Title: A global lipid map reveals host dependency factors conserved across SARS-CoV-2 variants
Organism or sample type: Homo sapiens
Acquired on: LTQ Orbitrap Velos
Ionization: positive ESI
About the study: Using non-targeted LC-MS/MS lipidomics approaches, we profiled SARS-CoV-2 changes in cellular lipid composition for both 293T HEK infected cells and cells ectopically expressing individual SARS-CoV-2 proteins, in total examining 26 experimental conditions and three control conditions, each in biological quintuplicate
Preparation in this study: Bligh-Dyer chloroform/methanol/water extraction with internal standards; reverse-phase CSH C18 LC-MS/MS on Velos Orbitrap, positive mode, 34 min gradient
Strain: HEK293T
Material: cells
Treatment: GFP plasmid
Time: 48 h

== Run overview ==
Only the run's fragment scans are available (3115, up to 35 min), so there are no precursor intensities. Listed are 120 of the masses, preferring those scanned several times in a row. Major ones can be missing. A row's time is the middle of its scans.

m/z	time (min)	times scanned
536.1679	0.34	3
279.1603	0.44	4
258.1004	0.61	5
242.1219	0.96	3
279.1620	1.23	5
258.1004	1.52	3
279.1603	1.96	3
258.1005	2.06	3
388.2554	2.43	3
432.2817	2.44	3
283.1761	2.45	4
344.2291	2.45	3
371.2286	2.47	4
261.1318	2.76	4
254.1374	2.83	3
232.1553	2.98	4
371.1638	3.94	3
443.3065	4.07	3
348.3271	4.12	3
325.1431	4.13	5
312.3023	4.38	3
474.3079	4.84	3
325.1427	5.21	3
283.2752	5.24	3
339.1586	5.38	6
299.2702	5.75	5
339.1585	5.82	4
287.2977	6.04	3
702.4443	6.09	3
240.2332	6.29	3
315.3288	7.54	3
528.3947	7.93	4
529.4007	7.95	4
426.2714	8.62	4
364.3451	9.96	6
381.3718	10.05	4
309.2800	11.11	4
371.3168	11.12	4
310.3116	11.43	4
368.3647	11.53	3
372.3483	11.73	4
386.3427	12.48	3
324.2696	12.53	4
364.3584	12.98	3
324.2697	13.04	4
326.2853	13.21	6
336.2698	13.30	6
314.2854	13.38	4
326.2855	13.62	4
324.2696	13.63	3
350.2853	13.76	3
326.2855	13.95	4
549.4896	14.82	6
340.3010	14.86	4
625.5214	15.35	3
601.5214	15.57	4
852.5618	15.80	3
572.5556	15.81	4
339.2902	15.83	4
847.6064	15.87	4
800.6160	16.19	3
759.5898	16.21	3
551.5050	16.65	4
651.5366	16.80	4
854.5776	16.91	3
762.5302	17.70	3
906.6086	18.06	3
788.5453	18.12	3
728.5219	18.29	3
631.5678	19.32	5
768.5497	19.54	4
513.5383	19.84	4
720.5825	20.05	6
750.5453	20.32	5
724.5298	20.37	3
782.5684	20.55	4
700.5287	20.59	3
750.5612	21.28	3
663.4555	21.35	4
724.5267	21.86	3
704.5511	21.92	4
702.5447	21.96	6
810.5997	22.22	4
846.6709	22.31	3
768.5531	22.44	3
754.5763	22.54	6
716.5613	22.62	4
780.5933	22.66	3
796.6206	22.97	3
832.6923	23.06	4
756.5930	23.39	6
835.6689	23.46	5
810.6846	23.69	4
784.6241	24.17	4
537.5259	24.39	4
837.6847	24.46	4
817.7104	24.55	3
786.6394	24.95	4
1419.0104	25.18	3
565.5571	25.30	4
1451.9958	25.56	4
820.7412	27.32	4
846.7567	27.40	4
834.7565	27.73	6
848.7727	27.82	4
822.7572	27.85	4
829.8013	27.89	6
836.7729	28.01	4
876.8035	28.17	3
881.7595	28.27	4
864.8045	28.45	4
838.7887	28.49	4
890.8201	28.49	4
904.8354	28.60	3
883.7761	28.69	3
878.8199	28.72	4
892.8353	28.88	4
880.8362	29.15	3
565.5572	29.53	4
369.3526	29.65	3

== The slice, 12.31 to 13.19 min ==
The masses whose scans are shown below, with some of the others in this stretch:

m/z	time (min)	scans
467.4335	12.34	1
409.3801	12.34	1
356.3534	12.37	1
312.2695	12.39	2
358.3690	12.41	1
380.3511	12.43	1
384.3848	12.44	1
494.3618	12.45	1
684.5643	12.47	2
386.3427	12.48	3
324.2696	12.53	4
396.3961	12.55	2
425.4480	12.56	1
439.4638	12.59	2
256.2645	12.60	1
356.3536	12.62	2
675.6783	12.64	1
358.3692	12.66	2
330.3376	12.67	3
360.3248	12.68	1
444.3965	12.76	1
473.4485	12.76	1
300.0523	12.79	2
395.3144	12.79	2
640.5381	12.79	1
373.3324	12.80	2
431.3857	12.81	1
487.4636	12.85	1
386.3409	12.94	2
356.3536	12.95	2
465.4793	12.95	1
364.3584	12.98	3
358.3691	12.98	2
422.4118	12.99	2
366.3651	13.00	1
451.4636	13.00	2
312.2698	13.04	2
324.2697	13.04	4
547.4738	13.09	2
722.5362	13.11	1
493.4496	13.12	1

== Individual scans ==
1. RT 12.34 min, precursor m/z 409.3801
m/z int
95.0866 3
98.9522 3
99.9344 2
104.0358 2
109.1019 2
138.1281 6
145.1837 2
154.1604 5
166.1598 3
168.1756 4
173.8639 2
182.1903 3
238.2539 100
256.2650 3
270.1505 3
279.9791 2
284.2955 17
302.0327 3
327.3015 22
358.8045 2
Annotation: Tentative composition C25H49N2O2+. Estimated probability 0.87.
Annotated peaks: 138.1281 C9H16N+ | 154.1604 C10H20N+ | 168.1756 C11H22N+ | 238.2539 C16H32N+ | 284.2955 C18H38NO+ | 327.3015 C19H39N2O2+

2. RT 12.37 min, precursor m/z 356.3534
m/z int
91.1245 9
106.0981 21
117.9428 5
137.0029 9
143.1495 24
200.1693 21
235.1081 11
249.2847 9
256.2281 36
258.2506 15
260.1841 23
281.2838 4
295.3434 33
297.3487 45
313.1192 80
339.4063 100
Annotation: The ion is C22H46NO2+. Some main peaks are unassigned, so the spectrum may be mixed.

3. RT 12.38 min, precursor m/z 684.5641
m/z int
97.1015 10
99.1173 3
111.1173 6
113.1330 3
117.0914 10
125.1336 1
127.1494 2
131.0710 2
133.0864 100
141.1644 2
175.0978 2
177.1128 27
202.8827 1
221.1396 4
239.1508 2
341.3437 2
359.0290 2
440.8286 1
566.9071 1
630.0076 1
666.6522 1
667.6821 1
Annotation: Tentatively CCCCCCCCCCCCCCCCCCOCCOCCOCCOCCOCCOCCOCCOCCOCCO or a related isomer (C36H74O10, [M+NH4]+). Estimated probability 0.62.
Annotated peaks: 97.1015 C7H13+ | 111.1173 C8H15+ | 117.0914 C6H13O2+

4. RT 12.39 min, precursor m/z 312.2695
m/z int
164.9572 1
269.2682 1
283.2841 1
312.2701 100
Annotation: Tentative composition C22H34N+. May be an in-source fragment.

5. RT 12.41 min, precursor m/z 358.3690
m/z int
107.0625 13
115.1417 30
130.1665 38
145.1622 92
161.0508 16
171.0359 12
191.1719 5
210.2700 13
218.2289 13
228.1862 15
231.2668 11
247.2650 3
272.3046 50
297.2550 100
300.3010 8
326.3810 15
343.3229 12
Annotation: The ion is C22H48NO2+.

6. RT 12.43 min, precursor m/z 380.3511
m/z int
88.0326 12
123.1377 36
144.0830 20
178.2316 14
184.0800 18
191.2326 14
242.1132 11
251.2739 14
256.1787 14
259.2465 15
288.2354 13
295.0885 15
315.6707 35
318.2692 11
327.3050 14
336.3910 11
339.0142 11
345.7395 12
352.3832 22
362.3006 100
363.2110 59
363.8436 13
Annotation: The ion is C22H47NNaO2+. Another ion of the same compound would help confirm this. Some main peaks are unassigned, so the spectrum may be mixed.

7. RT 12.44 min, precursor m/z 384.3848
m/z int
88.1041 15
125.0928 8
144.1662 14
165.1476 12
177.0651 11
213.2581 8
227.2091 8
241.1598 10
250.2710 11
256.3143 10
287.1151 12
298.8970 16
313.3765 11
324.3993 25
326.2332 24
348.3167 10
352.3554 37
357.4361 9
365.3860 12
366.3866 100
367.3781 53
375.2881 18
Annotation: Tentative composition C24H50NO2+. Some main peaks are unassigned, so the spectrum may be mixed.

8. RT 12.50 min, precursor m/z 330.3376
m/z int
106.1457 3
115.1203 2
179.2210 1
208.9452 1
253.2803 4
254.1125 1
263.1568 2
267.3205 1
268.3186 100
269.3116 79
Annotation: Tentative composition C20H44NO2+.

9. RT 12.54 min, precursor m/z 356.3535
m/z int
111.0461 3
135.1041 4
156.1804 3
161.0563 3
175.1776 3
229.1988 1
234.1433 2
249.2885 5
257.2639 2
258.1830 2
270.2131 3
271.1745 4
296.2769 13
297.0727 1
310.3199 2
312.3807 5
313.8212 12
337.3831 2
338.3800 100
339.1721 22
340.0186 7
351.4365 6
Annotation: Tentative composition C22H46NO2+. Some main peaks are unassigned, so the spectrum may be mixed.

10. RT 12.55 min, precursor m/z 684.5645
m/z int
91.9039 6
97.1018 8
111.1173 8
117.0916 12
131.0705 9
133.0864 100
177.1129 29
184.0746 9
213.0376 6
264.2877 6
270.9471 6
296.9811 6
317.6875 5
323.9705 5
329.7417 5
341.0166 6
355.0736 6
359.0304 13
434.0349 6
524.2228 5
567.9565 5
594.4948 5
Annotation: Tentatively CCCCCCCCCCCCCCCCCCOCCOCCOCCOCCOCCOCCOCCOCCOCCO or a related isomer (C36H74O10, [M+NH4]+). Estimated probability 0.59. Likely class: Organooxygen compounds.
Annotated peaks: 97.1018 C7H13+ | 111.1173 C8H15+ | 117.0916 C6H13O2+ | 131.0705 C6H11O3+ | 594.4948 C32H68NO8+

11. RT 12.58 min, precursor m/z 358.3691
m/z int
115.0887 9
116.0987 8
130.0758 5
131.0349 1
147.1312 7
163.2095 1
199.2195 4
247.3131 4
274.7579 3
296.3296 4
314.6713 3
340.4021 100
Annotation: Tentative composition C22H48NO2+.

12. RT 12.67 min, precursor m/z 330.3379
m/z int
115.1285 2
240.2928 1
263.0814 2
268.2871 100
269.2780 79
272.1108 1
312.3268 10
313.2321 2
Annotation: Tentative composition C20H44NO2+. This scan alone may not settle the call. Some main peaks are unassigned, so the spectrum may be mixed.

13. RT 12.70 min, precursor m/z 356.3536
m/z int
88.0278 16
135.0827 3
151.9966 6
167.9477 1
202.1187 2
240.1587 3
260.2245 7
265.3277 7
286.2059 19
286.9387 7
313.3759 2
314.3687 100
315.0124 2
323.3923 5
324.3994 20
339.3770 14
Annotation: Tentative composition C22H46NO2+. Some main peaks are unassigned, so the spectrum may be mixed.

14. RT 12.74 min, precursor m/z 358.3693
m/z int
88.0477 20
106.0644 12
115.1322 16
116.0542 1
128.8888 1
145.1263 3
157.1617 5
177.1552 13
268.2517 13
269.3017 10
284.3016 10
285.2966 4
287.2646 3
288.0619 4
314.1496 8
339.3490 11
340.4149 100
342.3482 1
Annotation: Tentative composition C22H48NO2+. Some main peaks are unassigned, so the spectrum may be mixed.

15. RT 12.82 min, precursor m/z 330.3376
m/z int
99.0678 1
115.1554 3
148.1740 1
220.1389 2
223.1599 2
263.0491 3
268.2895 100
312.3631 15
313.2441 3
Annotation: Ion C20H44NO2+, likely [M+NH4]+ of C20H40O2; structure open. Some main peaks are unassigned, so the spectrum may be mixed.

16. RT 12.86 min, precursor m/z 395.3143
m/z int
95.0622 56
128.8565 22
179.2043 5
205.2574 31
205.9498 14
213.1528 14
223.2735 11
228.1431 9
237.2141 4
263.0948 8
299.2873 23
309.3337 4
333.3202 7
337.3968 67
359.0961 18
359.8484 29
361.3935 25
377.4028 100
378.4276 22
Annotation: The ion is C22H44NaO4+. Another ion of the same compound would help confirm this. Some main peaks are unassigned, so the spectrum may be mixed.

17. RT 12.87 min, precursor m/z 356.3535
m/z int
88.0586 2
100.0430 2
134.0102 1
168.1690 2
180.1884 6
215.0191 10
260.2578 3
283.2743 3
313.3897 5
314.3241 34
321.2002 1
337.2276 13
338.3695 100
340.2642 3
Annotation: The ion is C22H46NO2+. Some main peaks are unassigned, so the spectrum may be mixed.

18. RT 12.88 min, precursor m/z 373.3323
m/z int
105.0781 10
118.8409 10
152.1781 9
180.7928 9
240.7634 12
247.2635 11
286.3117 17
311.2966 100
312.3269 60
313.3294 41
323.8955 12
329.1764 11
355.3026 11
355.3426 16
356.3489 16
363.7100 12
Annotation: The ion is C22H45O4+. This scan alone may not settle the call.

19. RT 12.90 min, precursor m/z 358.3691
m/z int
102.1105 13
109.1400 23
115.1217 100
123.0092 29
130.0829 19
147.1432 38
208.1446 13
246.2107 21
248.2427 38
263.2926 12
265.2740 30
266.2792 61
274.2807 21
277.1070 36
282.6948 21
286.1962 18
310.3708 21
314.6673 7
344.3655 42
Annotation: Tentative composition C22H48NO2+. Some main peaks are unassigned, so the spectrum may be mixed.

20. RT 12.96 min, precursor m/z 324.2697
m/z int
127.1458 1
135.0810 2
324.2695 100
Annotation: Tentative composition C23H34N+. This scan alone may not settle the call.

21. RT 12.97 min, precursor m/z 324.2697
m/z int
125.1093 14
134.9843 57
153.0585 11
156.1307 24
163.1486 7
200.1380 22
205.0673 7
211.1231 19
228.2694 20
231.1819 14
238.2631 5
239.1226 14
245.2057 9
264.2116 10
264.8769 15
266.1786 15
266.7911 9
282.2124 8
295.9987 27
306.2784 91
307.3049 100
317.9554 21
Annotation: Tentative composition C23H34N+. This scan alone may not settle the call. Some main peaks are unassigned, so the spectrum may be mixed.

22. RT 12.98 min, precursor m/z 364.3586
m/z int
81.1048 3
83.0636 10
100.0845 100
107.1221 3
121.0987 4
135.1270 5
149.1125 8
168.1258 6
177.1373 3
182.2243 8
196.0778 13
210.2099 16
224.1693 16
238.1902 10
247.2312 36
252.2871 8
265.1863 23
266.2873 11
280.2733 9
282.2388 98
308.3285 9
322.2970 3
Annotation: Tentative composition C24H46NO+. This scan alone may not settle the call. Some main peaks are unassigned, so the spectrum may be mixed.

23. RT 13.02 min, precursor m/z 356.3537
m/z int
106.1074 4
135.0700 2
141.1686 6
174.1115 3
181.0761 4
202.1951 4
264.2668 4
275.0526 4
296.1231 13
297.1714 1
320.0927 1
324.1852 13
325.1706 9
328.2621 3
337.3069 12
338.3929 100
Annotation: Tentative composition C22H46NO2+. Some main peaks are unassigned, so the spectrum may be mixed.

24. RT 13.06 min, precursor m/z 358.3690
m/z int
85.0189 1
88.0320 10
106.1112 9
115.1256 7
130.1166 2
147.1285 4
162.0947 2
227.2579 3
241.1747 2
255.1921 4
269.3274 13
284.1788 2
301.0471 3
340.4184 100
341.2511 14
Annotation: Tentative composition C22H48NO2+.

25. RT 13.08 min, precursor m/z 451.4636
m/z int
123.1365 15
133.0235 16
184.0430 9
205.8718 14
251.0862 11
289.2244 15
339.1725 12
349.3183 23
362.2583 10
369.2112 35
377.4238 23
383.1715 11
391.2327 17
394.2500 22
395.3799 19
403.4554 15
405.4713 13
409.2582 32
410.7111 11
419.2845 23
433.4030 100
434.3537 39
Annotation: Unknown.

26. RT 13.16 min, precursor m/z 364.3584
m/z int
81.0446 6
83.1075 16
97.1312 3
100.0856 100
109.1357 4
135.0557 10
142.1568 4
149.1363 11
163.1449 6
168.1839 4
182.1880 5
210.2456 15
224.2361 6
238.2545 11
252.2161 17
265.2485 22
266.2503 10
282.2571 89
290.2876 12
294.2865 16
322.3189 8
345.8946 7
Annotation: Tentative composition C24H46NO+. This scan alone may not settle the call. Some main peaks are unassigned, so the spectrum may be mixed.

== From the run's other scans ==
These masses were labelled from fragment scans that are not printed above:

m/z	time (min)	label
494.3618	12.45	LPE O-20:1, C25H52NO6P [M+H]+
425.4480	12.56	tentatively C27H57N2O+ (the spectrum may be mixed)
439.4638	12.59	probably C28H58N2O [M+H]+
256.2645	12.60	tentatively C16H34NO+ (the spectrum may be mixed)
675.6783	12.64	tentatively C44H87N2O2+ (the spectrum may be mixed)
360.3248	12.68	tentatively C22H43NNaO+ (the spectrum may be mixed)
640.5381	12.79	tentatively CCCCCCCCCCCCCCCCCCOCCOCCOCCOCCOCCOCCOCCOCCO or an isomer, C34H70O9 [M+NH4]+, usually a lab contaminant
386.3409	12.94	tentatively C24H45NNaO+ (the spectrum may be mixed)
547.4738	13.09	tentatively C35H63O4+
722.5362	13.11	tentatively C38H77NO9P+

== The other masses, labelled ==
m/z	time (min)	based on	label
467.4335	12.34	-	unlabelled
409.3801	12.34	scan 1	tentatively C25H49N2O2+
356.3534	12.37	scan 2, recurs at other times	probably C22H46NO2+ (the spectrum may be mixed) (perhaps background, or a peak's tail)
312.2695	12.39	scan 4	tentatively C22H34N+
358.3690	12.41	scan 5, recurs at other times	probably C22H48NO2+ (perhaps background, or a peak's tail)
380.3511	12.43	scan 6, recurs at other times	probably C22H47NNaO2+ (the spectrum may be mixed) (perhaps background, or a peak's tail)
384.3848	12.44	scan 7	tentatively C24H50NO2+ (the spectrum may be mixed)
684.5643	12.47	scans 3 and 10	tentatively CCCCCCCCCCCCCCCCCCOCCOCCOCCOCCOCCOCCOCCOCCOCCO or an isomer, C36H74O10 [M+NH4]+, usually a lab contaminant
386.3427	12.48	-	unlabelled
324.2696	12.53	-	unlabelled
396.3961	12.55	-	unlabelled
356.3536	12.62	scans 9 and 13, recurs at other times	tentatively C22H46NO2+ (the spectrum may be mixed) (perhaps background, or a peak's tail)
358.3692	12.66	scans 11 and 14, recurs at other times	tentatively C22H48NO2+ (perhaps background, or a peak's tail)
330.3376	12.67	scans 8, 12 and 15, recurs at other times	probably C20H40O2 [M+NH4]+ (the spectrum may be mixed) (perhaps background, or a peak's tail)
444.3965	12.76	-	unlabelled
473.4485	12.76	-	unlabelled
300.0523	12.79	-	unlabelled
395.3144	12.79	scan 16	probably C22H44NaO4+ (the spectrum may be mixed)
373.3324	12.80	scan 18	probably C22H45O4+
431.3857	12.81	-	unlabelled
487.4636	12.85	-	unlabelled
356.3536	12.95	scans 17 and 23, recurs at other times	probably C22H46NO2+ (the spectrum may be mixed) (perhaps background, or a peak's tail)
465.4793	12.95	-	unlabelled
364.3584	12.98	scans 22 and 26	tentatively C24H46NO+ (the spectrum may be mixed)
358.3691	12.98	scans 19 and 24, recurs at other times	tentatively C22H48NO2+ (the spectrum may be mixed) (perhaps background, or a peak's tail)
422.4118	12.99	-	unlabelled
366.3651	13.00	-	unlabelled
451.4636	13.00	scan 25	unlabelled
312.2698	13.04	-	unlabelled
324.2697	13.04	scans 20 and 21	tentatively C23H34N+
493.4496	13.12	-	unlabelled